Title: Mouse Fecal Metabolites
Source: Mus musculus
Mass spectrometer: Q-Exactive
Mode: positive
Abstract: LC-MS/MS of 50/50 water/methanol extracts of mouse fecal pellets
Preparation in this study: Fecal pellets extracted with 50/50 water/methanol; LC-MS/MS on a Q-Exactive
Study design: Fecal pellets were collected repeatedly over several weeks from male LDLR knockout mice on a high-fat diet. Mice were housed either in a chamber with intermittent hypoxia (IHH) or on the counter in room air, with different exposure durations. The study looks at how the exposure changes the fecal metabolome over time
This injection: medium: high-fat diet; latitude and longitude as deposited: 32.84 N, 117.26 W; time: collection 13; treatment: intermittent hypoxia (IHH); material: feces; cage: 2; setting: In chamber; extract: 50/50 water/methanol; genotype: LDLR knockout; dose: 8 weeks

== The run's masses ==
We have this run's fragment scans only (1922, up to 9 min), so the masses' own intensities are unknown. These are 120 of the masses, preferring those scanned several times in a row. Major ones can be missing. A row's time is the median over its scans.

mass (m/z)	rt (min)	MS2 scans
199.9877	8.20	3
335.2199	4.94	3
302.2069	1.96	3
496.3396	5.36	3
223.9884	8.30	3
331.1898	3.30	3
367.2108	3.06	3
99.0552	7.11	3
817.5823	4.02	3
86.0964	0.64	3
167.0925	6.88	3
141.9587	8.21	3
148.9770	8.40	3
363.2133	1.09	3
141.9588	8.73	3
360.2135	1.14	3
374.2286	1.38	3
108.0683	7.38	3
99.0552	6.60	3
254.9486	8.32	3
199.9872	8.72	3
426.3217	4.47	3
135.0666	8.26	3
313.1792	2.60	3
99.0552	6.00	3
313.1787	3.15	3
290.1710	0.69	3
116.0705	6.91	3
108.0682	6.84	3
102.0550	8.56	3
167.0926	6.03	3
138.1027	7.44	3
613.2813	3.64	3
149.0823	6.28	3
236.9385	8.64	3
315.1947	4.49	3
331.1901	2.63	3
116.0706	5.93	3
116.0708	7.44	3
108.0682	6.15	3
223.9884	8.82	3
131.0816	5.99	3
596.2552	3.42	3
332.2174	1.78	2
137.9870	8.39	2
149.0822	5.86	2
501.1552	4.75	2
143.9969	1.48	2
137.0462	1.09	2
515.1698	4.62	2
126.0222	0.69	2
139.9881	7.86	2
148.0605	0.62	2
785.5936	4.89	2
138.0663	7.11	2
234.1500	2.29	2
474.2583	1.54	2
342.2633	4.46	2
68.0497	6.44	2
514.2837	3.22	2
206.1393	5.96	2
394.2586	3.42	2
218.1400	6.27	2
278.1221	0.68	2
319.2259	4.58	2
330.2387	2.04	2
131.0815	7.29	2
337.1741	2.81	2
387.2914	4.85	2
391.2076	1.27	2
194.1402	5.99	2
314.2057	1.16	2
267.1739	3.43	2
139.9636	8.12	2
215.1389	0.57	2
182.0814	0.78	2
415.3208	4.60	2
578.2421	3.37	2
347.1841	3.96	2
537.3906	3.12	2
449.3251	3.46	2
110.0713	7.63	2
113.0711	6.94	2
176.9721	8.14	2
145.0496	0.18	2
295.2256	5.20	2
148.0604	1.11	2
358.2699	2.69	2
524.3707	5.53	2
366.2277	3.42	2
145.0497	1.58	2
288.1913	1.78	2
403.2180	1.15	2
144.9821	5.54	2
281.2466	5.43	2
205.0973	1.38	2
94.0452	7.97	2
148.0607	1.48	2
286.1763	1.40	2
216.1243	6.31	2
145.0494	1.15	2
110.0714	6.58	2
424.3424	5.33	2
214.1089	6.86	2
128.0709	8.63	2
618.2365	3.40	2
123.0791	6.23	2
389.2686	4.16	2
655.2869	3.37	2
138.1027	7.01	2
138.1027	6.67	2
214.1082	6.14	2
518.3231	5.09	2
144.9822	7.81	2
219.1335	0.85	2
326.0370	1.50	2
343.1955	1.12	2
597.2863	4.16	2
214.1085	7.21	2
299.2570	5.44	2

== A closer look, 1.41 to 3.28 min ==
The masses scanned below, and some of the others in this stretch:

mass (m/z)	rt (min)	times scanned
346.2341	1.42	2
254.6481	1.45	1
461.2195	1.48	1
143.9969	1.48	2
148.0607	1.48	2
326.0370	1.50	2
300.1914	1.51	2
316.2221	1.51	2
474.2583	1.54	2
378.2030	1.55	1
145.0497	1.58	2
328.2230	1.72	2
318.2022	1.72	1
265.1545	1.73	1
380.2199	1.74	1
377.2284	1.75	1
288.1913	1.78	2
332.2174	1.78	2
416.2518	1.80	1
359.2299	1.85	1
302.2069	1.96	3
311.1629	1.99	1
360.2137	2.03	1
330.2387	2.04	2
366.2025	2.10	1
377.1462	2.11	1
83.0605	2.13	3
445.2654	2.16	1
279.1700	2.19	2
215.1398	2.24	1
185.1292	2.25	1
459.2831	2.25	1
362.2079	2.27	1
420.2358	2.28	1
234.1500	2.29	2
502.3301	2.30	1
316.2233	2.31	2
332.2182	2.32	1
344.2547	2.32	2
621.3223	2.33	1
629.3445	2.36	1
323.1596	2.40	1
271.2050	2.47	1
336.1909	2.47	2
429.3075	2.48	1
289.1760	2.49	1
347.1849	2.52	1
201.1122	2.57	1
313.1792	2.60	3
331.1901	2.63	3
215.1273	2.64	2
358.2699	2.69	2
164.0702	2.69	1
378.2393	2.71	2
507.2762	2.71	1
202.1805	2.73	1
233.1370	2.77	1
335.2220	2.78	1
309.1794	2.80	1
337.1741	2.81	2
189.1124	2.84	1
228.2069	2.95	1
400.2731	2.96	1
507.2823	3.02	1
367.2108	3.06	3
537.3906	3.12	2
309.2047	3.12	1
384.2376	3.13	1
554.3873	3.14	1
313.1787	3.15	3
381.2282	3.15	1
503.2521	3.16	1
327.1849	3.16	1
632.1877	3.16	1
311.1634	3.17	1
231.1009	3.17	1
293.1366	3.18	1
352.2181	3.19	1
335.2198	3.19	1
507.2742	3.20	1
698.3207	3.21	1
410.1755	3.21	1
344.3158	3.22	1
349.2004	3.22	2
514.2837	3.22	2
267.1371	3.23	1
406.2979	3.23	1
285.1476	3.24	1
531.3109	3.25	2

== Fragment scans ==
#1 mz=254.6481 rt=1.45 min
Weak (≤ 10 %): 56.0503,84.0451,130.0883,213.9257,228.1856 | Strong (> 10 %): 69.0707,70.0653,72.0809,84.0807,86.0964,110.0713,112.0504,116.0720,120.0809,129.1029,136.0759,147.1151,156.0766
Unassigned.

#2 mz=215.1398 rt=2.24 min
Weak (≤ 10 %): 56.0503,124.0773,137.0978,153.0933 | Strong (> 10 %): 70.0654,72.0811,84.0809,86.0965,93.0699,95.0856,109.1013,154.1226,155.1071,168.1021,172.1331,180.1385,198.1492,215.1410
The ion is C10H19N2O3+. This scan alone may not settle the call. (p = 0.97).
Peak formulas, by exact mass: m/z 215.1410 precursor; m/z 172.1331 C9H18NO2+; m/z 168.1021 C9H14NO2+; m/z 155.1071 C9H15O2+; m/z 154.1226 C9H16NO+; m/z 109.1013 C8H13+; m/z 95.0856 C7H11+; m/z 93.0699 C7H9+; m/z 86.0965 C5H12N+; m/z 84.0809 C5H10N+; m/z 72.0811 C4H10N+; m/z 70.0654 C4H8N+; m/z 56.0503 C3H6N+

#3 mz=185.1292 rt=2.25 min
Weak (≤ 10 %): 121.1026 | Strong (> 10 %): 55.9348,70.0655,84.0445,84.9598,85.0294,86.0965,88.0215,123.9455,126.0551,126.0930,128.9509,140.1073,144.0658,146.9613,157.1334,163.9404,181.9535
Likely formula C9H16N2O2 ([M+H]+, ion C9H17N2O2+). (p = 0.81).
Peak formulas, by exact mass: m/z 157.1334 C8H17N2O+; m/z 140.1073 C8H14NO+; m/z 126.0551 C6H8NO2+; m/z 86.0965 C5H12N+; m/z 85.0294 C4H5O2+; m/z 84.0445 C4H6NO+; m/z 70.0655 C4H8N+

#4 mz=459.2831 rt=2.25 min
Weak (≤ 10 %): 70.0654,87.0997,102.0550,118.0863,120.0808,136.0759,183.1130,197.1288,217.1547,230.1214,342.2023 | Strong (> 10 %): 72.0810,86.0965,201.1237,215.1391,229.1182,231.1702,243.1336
Best ion formula, uncertain: C21H39N4O7+. (p = 0.70).
Peak formulas, by exact mass: m/z 342.2023 C16H28N3O5+; m/z 243.1336 C11H19N2O4+; m/z 231.1702 C11H23N2O3+; m/z 229.1182 C10H17N2O4+; m/z 217.1547 C10H21N2O3+; m/z 215.1391 C10H19N2O3+; m/z 201.1237 C9H17N2O3+; m/z 197.1288 C10H17N2O2+; m/z 183.1130 C9H15N2O2+; m/z 136.0759 C8H10NO+; m/z 120.0808 C8H10N+; m/z 118.0863 C5H12NO2+; m/z 102.0550 C4H8NO2+; m/z 86.0965 C5H12N+; m/z 72.0810 C4H10N+; m/z 70.0654 C4H8N+

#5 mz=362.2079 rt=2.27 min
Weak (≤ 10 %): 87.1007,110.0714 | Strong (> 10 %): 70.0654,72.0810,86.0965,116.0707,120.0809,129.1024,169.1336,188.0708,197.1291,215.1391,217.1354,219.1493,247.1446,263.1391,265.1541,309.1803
Likely formula C19H27N3O4 ([M+H]+, ion C19H28N3O4+). (p = 0.80).
Peak formulas, by exact mass: m/z 309.1803 C16H25N2O4+; m/z 265.1541 C14H21N2O3+; m/z 263.1391 C14H19N2O3+; m/z 247.1446 C14H19N2O2+; m/z 219.1493 C13H19N2O+; m/z 215.1391 C10H19N2O3+; m/z 197.1291 C10H17N2O2+; m/z 188.0708 C11H10NO2+; m/z 169.1336 C9H17N2O+; m/z 129.1024 C6H13N2O+; m/z 120.0809 C8H10N+; m/z 116.0707 C5H10NO2+; m/z 110.0714 C5H8N3+; m/z 86.0965 C5H12N+; m/z 72.0810 C4H10N+; m/z 70.0654 C4H8N+
Chance of each structure for C19H27N3O4 [M+H]+: Pro-Phe-Val, CC(C)C(NC(=O)C(Cc1ccccc1)NC(=O)C1CCCN1)C(=O)O: 9%; Phe-Pro-Val, CC(C)C(NC(=O)C1CCCN1C(=O)C(N)Cc1ccccc1)C(=O)O: 3%; none of these: 88%

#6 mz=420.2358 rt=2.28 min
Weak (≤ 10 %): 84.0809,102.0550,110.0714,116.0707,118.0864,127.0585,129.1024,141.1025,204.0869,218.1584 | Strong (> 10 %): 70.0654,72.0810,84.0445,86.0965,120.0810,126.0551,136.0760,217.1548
Best ion formula, uncertain: C18H34N3O8+. (p = 0.52).
Peak formulas, by exact mass: m/z 217.1548 C10H21N2O3+; m/z 204.0869 C8H14NO5+; m/z 141.1025 C7H13N2O+; m/z 136.0760 C8H10NO+; m/z 129.1024 C6H13N2O+; m/z 126.0551 C6H8NO2+; m/z 120.0810 C8H10N+; m/z 118.0864 C5H12NO2+; m/z 116.0707 C5H10NO2+; m/z 110.0714 C5H8N3+; m/z 102.0550 C4H8NO2+; m/z 86.0965 C5H12N+; m/z 84.0809 C5H10N+; m/z 84.0445 C4H6NO+; m/z 72.0810 C4H10N+; m/z 70.0654 C4H8N+

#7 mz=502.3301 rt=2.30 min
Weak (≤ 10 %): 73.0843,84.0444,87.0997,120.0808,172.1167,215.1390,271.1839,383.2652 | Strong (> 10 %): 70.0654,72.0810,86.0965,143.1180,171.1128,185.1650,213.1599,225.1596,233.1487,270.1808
By mass alone: 120.0808 C8H10N+, 86.0965 C5H12N+, 84.0444 C4H6NO+, 72.0810 C4H10N+, 70.0654 C4H8N+. Ranked ion formulas (unconfirmed): C25H48N3O5S+, score 0.09.

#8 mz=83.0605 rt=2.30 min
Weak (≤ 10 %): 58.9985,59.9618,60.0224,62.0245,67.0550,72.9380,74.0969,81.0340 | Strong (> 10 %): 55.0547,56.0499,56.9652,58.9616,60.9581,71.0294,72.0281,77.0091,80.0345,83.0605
The ion is C4H7N2+. This scan alone may not settle the call. Much of the strong signal is not assigned to this ion.

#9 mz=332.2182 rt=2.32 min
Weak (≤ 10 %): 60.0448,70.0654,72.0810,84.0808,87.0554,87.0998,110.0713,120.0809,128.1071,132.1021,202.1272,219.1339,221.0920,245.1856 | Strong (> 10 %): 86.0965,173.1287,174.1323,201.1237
Likely formula C15H29N3O5 ([M+H]+, ion C15H30N3O5+). (p = 0.98). Likely class: Carboxylic acids and derivatives.
Peak formulas, by exact mass: m/z 219.1339 C9H19N2O4+; m/z 201.1237 C9H17N2O3+; m/z 173.1287 C8H17N2O2+; m/z 132.1021 C6H14NO2+; m/z 128.1071 C7H14NO+; m/z 120.0809 C8H10N+; m/z 87.0554 C3H7N2O+; m/z 86.0965 C5H12N+; m/z 60.0448 C2H6NO+
Chance of each structure for C15H29N3O5 [M+H]+: Ser-Ile-Ile, CCC(C)C(NC(=O)C(NC(=O)C(N)CO)C(C)CC)C(=O)O: 16%; Ser-Ile-Leu, CCC(C)C(NC(=O)C(N)CO)C(=O)NC(CC(C)C)C(=O)O: 10%; Ser-Leu-Leu, CC(C)CC(NC(=O)C(CC(C)C)NC(=O)C(N)CO)C(=O)O: 4%; Ser-Leu-Ile, CCC(C)C(NC(=O)C(CC(C)C)NC(=O)C(N)CO)C(=O)O: 4%; none of these: 66%

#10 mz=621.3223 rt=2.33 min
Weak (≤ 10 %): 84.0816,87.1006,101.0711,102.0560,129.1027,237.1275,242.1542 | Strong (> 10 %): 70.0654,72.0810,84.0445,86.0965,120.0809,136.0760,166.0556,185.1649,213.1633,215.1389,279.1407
Best ion formula, uncertain: C29H45N6O9+. (p = 0.57).
Peak formulas, by exact mass: m/z 279.1407 C8H19N6O5+; m/z 242.1542 C16H20NO+; m/z 237.1275 C17H17O+; m/z 215.1389 C10H19N2O3+; m/z 213.1633 C16H21+; m/z 185.1649 C10H21N2O+; m/z 136.0760 C8H10NO+; m/z 129.1027 C6H13N2O+; m/z 120.0809 C8H10N+; m/z 102.0560 C4H8NO2+; m/z 101.0711 C4H9N2O+; m/z 86.0965 C5H12N+; m/z 84.0816 C5H10N+; m/z 84.0445 C4H6NO+; m/z 72.0810 C4H10N+; m/z 70.0654 C4H8N+

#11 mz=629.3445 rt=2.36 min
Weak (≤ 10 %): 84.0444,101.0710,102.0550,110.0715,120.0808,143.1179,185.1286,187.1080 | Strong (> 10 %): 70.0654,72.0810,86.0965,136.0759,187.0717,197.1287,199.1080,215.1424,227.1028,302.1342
By mass alone: 120.0808 C8H10N+, 102.0550 C4H8NO2+, 101.0710 C4H9N2O+, 86.0965 C5H12N+, 84.0444 C4H6NO+, 72.0810 C4H10N+, 70.0654 C4H8N+.

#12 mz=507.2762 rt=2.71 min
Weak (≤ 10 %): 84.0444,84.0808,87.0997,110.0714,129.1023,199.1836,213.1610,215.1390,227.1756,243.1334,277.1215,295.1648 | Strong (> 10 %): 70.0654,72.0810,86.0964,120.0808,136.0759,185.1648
Likely formula C25H38N4O7 ([M+H]+, ion C25H39N4O7+). (p = 0.98).
Peak formulas, by exact mass: m/z 295.1648 C15H23N2O4+; m/z 277.1215 C19H17O2+; m/z 243.1334 C11H19N2O4+; m/z 227.1756 C12H23N2O2+; m/z 215.1390 C10H19N2O3+; m/z 213.1610 C11H21N2O2+; m/z 185.1648 C10H21N2O+; m/z 136.0759 C8H10NO+; m/z 129.1023 C6H13N2O+; m/z 120.0808 C8H10N+; m/z 110.0714 C5H8N3+; m/z 86.0964 C5H12N+; m/z 84.0808 C5H10N+; m/z 84.0444 C4H6NO+; m/z 72.0810 C4H10N+; m/z 70.0654 C4H8N+

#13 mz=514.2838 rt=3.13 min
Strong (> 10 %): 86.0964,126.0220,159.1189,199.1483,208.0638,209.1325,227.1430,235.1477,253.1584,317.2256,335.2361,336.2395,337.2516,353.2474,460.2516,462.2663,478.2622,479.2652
Tentatively 7-oxo-taurodeoxycholate, CC(CCC(=O)NCCS(=O)(=O)O)C1CCC2C3C(=O)CC4CC(O)CCC4(C)C3CC(O)C12C (C26H43NO7S, [M+H]+). (p = 0.52). Likely class: Steroids and steroid derivatives.
Peak formulas, by exact mass: m/z 478.2622 C26H40NO5S+; m/z 460.2516 C26H38NO4S+; m/z 353.2474 C24H33O2+; m/z 337.2516 C24H33O+; m/z 335.2361 C24H31O+; m/z 317.2256 C24H29+; m/z 253.1584 C18H21O+; m/z 235.1477 C18H19+; m/z 227.1430 C16H19O+; m/z 209.1325 C16H17+; m/z 208.0638 C7H14NO4S+; m/z 199.1483 C15H19+; m/z 126.0220 C2H8NO3S+; m/z 86.0964 C5H12N+
Chance of each structure for C26H43NO7S [M+H]+: 7-oxo-taurodeoxycholate, CC(CCC(=O)NCCS(=O)(=O)O)C1CCC2C3C(=O)CC4CC(O)CCC4(C)C3CC(O)C12C: 52%; none of these: 48%

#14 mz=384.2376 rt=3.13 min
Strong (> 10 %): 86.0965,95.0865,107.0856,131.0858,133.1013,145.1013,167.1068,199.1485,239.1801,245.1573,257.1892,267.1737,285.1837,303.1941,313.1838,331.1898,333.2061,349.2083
The ion is C20H34NO6+. (p = 0.98).
Peak formulas, by exact mass: m/z 331.1898 C20H27O4+; m/z 303.1941 C19H27O3+; m/z 285.1837 C19H25O2+; m/z 267.1737 C19H23O+; m/z 257.1892 C18H25O+; m/z 239.1801 C18H23+; m/z 199.1485 C15H19+; m/z 167.1068 C10H15O2+; m/z 145.1013 C11H13+; m/z 133.1013 C10H13+; m/z 131.0858 C10H11+; m/z 107.0856 C8H11+; m/z 95.0865 C7H11+

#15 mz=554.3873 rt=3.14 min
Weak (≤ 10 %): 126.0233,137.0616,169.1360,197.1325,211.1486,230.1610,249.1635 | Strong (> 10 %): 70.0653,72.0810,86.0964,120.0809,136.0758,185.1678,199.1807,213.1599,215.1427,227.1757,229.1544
Likely formula C28H51N5O6 ([M+H]+, ion C28H52N5O6+). (p = 0.96). Likely class: Polypeptides.
Peak formulas, by exact mass: m/z 249.1635 C19H21+; m/z 230.1610 C9H20N5O2+; m/z 229.1544 C11H21N2O3+; m/z 227.1757 C12H23N2O2+; m/z 215.1427 C15H19O+; m/z 213.1599 C11H21N2O2+; m/z 211.1486 C16H19+; m/z 199.1807 C11H23N2O+; m/z 197.1325 C15H17+; m/z 136.0758 C8H10NO+; m/z 120.0809 C8H10N+; m/z 86.0964 C5H12N+; m/z 72.0810 C4H10N+; m/z 70.0653 C4H8N+

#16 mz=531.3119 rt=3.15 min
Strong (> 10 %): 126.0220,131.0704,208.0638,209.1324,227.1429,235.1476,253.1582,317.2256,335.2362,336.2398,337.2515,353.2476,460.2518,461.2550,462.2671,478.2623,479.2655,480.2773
Appears at about the same time as scan 13, and together they fit one molecule, C26H43NO7S, as [M+H]+ there and [M+NH4]+ here. The ion is then C26H47N2O7S+.
Peak formulas, by exact mass: m/z 478.2623 C26H40NO5S+; m/z 460.2518 C26H38NO4S+; m/z 227.1429 C16H19O+; m/z 208.0638 C7H14NO4S+; m/z 131.0704 C6H11O3+; m/z 126.0220 C2H8NO3S+
Chance of each structure for C26H43NO7S [M+NH4]+: 7-oxo-taurodeoxycholate, CC(CCC(=O)NCCS(=O)(=O)O)C1CCC2C3C(=O)CC4CC(O)CCC4(C)C3CC(O)C12C: 44%; none of these: 56%

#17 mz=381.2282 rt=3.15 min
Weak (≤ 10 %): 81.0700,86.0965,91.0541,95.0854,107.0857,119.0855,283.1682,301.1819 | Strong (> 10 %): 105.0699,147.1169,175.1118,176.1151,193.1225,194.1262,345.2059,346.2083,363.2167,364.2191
Likely formula C21H32O6 ([M+H]+, ion C21H33O6+). (p = 0.75).
Peak formulas, by exact mass: m/z 363.2167 C21H31O5+; m/z 345.2059 C21H29O4+; m/z 301.1819 C19H25O3+; m/z 283.1682 C19H23O2+; m/z 193.1225 C12H17O2+; m/z 175.1118 C12H15O+; m/z 147.1169 C11H15+; m/z 119.0855 C9H11+; m/z 107.0857 C8H11+; m/z 105.0699 C8H9+; m/z 95.0854 C7H11+; m/z 91.0541 C7H7+; m/z 81.0700 C6H9+

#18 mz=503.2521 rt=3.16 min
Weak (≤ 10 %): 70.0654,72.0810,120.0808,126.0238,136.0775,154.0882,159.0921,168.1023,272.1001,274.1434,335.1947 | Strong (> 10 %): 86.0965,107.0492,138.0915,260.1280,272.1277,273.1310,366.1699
By mass alone: 86.0965 C5H12N+, 72.0810 C4H10N+, 70.0654 C4H8N+.

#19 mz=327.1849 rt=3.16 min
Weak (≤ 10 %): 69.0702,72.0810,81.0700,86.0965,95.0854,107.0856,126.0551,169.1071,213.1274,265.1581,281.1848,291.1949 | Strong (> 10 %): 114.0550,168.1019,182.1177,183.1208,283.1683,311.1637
By mass alone: 114.0550 C5H8NO2+, 107.0856 C8H11+, 95.0854 C7H11+, 86.0965 C5H12N+, 81.0700 C6H9+, 72.0810 C4H10N+, 69.0702 C5H9+.

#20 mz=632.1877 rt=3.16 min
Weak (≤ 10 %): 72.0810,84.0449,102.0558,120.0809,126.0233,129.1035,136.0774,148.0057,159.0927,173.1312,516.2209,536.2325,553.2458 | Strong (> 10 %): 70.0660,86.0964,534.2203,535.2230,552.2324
Losses from the precursor: SO3 to 552.2324. By mass alone: 120.0809 C8H10N+, 86.0964 C5H12N+, 72.0810 C4H10N+, 70.0660 C4H8N+.

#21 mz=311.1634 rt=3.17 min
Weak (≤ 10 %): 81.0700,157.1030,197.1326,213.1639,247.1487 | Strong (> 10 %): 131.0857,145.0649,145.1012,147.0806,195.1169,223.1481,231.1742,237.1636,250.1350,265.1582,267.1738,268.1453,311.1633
Best ion formula, uncertain: C20H23O3+. This scan alone may not settle the call. (p = 0.63).
Peak formulas, by exact mass: m/z 311.1633 precursor; m/z 268.1453 C18H20O2+•; m/z 267.1738 C19H23O+; m/z 265.1582 C19H21O+; m/z 250.1350 C18H18O+•; m/z 247.1487 C19H19+; m/z 237.1636 C18H21+; m/z 223.1481 C17H19+; m/z 213.1639 C16H21+; m/z 197.1326 C15H17+; m/z 195.1169 C15H15+; m/z 147.0806 C10H11O+; m/z 145.1012 C11H13+; m/z 145.0649 C10H9O+; m/z 131.0857 C10H11+; m/z 81.0700 C6H9+

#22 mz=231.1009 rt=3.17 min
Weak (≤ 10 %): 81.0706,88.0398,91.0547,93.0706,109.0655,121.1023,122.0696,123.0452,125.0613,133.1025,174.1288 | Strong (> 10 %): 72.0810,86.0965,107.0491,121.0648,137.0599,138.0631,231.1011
By mass alone: 86.0965 C5H12N+, 72.0810 C4H10N+.

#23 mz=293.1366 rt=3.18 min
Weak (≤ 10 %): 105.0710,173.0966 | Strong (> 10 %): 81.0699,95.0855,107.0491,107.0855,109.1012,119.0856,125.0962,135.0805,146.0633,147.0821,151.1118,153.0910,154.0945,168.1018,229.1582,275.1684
Likely formula C16H20O5 ([M+H]+, ion C16H21O5+). (p = 0.71).
Peak formulas, by exact mass: m/z 173.0966 C12H13O+; m/z 153.0910 C9H13O2+; m/z 151.1118 C10H15O+; m/z 135.0805 C9H11O+; m/z 125.0962 C8H13O+; m/z 119.0856 C9H11+; m/z 109.1012 C8H13+; m/z 107.0855 C8H11+; m/z 107.0491 C7H7O+; m/z 105.0710 C8H9+; m/z 95.0855 C7H11+; m/z 81.0699 C6H9+

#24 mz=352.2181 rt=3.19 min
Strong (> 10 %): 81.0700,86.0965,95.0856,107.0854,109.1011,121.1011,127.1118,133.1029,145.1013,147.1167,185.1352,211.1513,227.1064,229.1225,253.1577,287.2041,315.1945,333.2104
By mass alone: 147.1167 C11H15+, 145.1013 C11H13+, 121.1011 C9H13+, 109.1011 C8H13+, 107.0854 C8H11+, 95.0856 C7H11+, 86.0965 C5H12N+, 81.0700 C6H9+.

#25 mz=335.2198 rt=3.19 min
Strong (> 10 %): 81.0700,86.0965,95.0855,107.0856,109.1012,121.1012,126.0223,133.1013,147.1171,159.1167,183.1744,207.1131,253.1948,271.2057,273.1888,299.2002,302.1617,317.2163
Losses from the precursor: 2 H2O to 299.2002, CH2O2 + H2O to 271.2057. By mass alone: 159.1167 C12H15+, 147.1171 C11H15+, 133.1013 C10H13+, 121.1012 C9H13+, 109.1012 C8H13+, 107.0856 C8H11+, 95.0855 C7H11+, 86.0965 C5H12N+, 81.0700 C6H9+.

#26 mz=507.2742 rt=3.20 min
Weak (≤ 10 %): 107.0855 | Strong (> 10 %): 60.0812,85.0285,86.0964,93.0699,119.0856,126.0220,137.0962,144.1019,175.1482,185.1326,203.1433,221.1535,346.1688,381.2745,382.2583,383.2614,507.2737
Likely formula C23H42N2O8S ([M+H]+, ion C23H43N2O8S+). (p = 0.78).
Peak formulas, by exact mass: m/z 507.2737 precursor; m/z 382.2583 C21H36NO5+; m/z 381.2745 C21H37N2O4+; m/z 346.1688 C16H28NO5S+; m/z 221.1535 C14H21O2+; m/z 203.1433 C14H19O+; m/z 185.1326 C14H17+; m/z 175.1482 C13H19+; m/z 144.1019 C7H14NO2+; m/z 137.0962 C9H13O+; m/z 126.0220 C2H8NO3S+; m/z 119.0856 C9H11+; m/z 107.0855 C8H11+; m/z 93.0699 C7H9+; m/z 86.0964 C5H12N+; m/z 85.0285 C4H5O2+; m/z 60.0812 C3H10N+
Chance of each structure for C23H42N2O8S [M+H]+: C[N+](C)(C)CC(CC(=O)[O-])OC(=O)CCCCCCCC=CCCCC(=O)NCCS(=O)(=O)O (in silico): 11%; none of these: 89%

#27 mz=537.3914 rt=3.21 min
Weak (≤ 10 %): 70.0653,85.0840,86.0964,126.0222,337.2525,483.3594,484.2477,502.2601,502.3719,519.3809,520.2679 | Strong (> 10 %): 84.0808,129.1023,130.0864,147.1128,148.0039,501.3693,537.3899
Likely formula C30H52N2O6 ([M+H]+, ion C30H53N2O6+). (p = 0.97). Likely class: Steroids and steroid derivatives.
Peak formulas, by exact mass: m/z 537.3899 precursor; m/z 519.3809 C30H51N2O5+; m/z 501.3693 C30H49N2O4+; m/z 147.1128 C6H15N2O2+; m/z 130.0864 C6H12NO2+; m/z 129.1023 C6H13N2O+; m/z 86.0964 C5H12N+; m/z 84.0808 C5H10N+; m/z 70.0653 C4H8N+
Chance of each structure for C30H52N2O6 [M+H]+: Lys-bMCA, CC(CCC(=O)NC(CCCCN)C(=O)O)C1CCC2C3C(O)C(O)C4CC(O)CCC4(C)C3CCC12C (in silico): 7%; Lys-CA, CC(CCC(=O)NC(CCCCN)C(=O)O)C1CCC2C3C(O)CC4CC(O)CCC4(C)C3CC(O)C12C: 5%; none of these: 88%

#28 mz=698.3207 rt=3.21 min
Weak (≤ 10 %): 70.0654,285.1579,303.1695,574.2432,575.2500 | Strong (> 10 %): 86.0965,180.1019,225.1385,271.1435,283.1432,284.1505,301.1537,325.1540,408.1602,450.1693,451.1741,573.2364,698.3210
Likely formula C35H47N5O8S ([M+H]+, ion C35H48N5O8S+). (p = 0.85). Likely class: Tetrapyrroles and derivatives.
Peak formulas, by exact mass: m/z 698.3210 precursor; m/z 573.2364 C28H37N4O7S+; m/z 303.1695 C17H23N2O3+; m/z 180.1019 C10H14NO2+; m/z 86.0965 C5H12N+; m/z 70.0654 C4H8N+

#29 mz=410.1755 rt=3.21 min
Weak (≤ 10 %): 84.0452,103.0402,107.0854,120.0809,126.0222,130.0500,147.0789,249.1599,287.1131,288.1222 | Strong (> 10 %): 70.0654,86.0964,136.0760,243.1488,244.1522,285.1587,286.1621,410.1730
Best ion formula, uncertain: C19H28N3O5S+. (p = 0.58).
Peak formulas, by exact mass: m/z 410.1730 precursor; m/z 288.1222 C16H18NO4+; m/z 285.1587 C17H21N2O2+; m/z 249.1599 C14H21N2O2+; m/z 243.1488 C15H19N2O+; m/z 136.0760 C8H10NO+; m/z 130.0500 C5H8NO3+; m/z 126.0222 C2H8NO3S+; m/z 120.0809 C8H10N+; m/z 107.0854 C8H11+; m/z 103.0402 C4H7O3+; m/z 86.0964 C5H12N+; m/z 84.0452 C4H6NO+; m/z 70.0654 C4H8N+

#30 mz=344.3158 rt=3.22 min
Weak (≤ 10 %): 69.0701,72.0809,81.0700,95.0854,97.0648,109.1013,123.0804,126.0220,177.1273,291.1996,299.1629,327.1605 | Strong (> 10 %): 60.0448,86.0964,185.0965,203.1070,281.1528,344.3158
Best ion formula, uncertain: C20H42NO3+.

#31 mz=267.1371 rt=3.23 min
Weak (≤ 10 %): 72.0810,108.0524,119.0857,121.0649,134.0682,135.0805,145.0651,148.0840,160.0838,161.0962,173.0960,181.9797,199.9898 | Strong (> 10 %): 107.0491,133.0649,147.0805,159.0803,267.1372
Likely formula C18H18O2 ([M+H]+, ion C18H19O2+). (p = 0.78).
Peak formulas, by exact mass: m/z 267.1372 precursor; m/z 173.0960 C12H13O+; m/z 159.0803 C11H11O+; m/z 147.0805 C10H11O+; m/z 133.0649 C9H9O+; m/z 121.0649 C8H9O+; m/z 107.0491 C7H7O+
Chance of each structure for C18H18O2 [M+H]+: 4b,5,6,10b,11,12-hexahydrochrysene-2,8-diol, Oc1ccc2c(c1)CCC1c3ccc(O)cc3CCC21: 8%; Oc1ccc2c(c1)CCC1(C2)Cc2ccc(O)cc2C1: 5%; Oc1ccc2c(c1)CC1(CC2)Cc2ccc(O)cc2C1: 4%; none of these: 83%

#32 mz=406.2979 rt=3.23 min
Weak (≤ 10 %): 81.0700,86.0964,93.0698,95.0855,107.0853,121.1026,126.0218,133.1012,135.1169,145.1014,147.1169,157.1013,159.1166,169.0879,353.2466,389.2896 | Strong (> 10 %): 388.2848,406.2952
The ion is C24H40NO4+. (p = 0.93). Likely class: Steroids and steroid derivatives. This scan alone may not settle the call.
Peak formulas, by exact mass: m/z 406.2952 precursor; m/z 388.2848 C24H38NO3+; m/z 353.2466 C24H33O2+; m/z 169.0879 C12H11N+•; m/z 159.1166 C12H15+; m/z 157.1013 C12H13+; m/z 147.1169 C11H15+; m/z 145.1014 C11H13+; m/z 135.1169 C10H15+; m/z 133.1012 C10H13+; m/z 107.0853 C8H11+; m/z 95.0855 C7H11+; m/z 93.0698 C7H9+; m/z 86.0964 C5H12N+; m/z 81.0700 C6H9+
Chance of each structure for C24H36O4 [M+NH4]+: 3,6-Diketocholanic acid, CC(CCC(=O)O)C1CCC2C3CC(=O)C4CC(=O)CCC4(C)C3CCC12C: 7%; 3,7-Diketocholanic acid, CC(CCC(=O)O)C1CCC2C3C(=O)CC4CC(=O)CCC4(C)C3CCC12C: 4%; CC(CCC(=O)O)C1CCC2C3CCC4CC(=O)C(=O)CC4(C)C3CCC12C: 3%; none of these: 86%

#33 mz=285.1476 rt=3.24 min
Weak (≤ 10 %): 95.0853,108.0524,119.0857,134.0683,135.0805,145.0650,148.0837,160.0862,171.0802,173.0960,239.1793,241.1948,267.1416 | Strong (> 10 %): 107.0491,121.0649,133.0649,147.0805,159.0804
C18H22O4, seen as [M+H-H2O]+. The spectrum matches Enterodiol, OCC(Cc1cccc(O)c1)C(CO)Cc1cccc(O)c1 (MSI level 2).
Peak formulas, by exact mass: m/z 173.0960 C12H13O+; m/z 159.0804 C11H11O+; m/z 147.0805 C10H11O+; m/z 145.0650 C10H9O+; m/z 135.0805 C9H11O+; m/z 133.0649 C9H9O+; m/z 121.0649 C8H9O+; m/z 119.0857 C9H11+; m/z 107.0491 C7H7O+

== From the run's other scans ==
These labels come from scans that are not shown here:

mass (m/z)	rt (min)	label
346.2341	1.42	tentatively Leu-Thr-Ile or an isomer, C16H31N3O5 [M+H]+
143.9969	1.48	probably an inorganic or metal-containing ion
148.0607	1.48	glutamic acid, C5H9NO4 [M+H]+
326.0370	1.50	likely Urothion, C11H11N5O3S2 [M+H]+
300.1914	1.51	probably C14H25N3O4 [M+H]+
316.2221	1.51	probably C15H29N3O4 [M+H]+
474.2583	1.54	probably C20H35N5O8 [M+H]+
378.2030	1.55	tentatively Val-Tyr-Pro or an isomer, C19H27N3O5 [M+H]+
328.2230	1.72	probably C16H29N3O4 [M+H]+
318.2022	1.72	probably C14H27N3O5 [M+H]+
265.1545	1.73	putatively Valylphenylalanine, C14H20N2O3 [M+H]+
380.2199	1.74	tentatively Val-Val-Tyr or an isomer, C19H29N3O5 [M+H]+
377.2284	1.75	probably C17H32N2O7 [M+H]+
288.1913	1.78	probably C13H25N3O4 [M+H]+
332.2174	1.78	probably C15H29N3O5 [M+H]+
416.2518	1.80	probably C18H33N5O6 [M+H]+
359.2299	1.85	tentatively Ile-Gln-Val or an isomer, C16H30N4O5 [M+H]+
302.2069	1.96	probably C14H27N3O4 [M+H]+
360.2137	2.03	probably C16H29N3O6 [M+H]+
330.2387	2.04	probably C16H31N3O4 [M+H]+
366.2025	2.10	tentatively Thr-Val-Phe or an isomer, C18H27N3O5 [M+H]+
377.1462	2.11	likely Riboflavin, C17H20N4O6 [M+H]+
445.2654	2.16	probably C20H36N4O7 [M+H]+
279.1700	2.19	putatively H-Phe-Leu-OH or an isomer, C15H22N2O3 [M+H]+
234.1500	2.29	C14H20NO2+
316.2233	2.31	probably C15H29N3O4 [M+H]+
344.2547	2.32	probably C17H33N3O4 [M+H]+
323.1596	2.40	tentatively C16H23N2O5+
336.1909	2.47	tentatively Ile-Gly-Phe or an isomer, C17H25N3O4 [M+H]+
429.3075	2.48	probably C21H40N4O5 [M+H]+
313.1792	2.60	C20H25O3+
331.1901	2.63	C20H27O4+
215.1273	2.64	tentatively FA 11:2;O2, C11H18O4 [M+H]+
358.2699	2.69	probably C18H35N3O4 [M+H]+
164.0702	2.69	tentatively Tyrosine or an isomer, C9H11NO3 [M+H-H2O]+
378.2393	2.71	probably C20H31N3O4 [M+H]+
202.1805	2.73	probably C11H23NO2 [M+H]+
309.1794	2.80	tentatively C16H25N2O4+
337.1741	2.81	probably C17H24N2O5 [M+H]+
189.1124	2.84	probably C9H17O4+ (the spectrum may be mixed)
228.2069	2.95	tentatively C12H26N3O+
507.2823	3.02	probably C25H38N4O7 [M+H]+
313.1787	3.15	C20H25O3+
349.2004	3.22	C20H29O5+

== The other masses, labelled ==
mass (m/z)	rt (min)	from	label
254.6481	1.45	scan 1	unassigned
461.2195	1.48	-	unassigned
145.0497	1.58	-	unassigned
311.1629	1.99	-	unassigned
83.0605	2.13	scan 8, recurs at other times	probably C4H7N2+ (the spectrum may be mixed) (perhaps background, or a peak's tail)
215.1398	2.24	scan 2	probably C10H19N2O3+
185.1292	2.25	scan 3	probably C9H16N2O2 [M+H]+
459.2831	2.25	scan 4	tentatively C21H39N4O7+
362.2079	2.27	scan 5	probably C19H27N3O4 [M+H]+
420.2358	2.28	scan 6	tentatively C18H34N3O8+
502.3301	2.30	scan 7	unassigned
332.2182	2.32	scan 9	probably C15H29N3O5 [M+H]+
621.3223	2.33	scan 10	tentatively C29H45N6O9+
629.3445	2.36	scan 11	unassigned
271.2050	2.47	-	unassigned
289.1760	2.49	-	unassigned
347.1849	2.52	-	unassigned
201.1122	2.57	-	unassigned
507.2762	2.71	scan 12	probably C25H38N4O7 [M+H]+
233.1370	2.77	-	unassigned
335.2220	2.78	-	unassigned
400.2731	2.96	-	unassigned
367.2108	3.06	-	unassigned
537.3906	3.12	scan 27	probably C30H52N2O6 [M+H]+
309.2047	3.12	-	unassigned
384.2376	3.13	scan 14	C20H34NO6+
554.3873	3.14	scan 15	probably C28H51N5O6 [M+H]+
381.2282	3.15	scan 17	probably C21H32O6 [M+H]+
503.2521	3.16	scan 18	unassigned
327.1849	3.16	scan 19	unassigned
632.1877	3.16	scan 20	unassigned
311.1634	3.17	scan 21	tentatively C20H23O3+
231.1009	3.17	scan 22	unassigned
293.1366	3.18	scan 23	probably C16H20O5 [M+H]+
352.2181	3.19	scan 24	unassigned
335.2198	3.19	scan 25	unassigned
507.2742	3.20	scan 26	probably C23H42N2O8S [M+H]+
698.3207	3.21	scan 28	probably C35H47N5O8S [M+H]+
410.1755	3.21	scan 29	tentatively C19H28N3O5S+
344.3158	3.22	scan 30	tentatively C20H42NO3+
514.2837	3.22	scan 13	tentatively 7-oxo-taurodeoxycholate, C26H43NO7S [M+H]+
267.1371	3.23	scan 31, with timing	probably [M+H-2H2O]+ of the molecule that gives 285.1476 (putatively Enterodiol)
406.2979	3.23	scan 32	probably C24H40NO4+
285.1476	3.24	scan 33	putatively Enterodiol, C18H22O4 [M+H-H2O]+
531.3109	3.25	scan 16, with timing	probably [M+NH4]+ of the molecule that gives 514.2837 (tentatively 7-oxo-taurodeoxycholate)

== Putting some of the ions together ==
- At 3.22 min, 2 masses probably come from one molecule, tentatively 7-oxo-taurodeoxycholate (C26H43NO7S): 514.2837 [M+H]+ and 531.3109 [M+NH4]+.
- At 3.24 min, 2 masses probably come from one molecule, putatively Enterodiol (C18H22O4): 285.1476 [M+H-H2O]+ and 267.1371 [M+H-2H2O]+.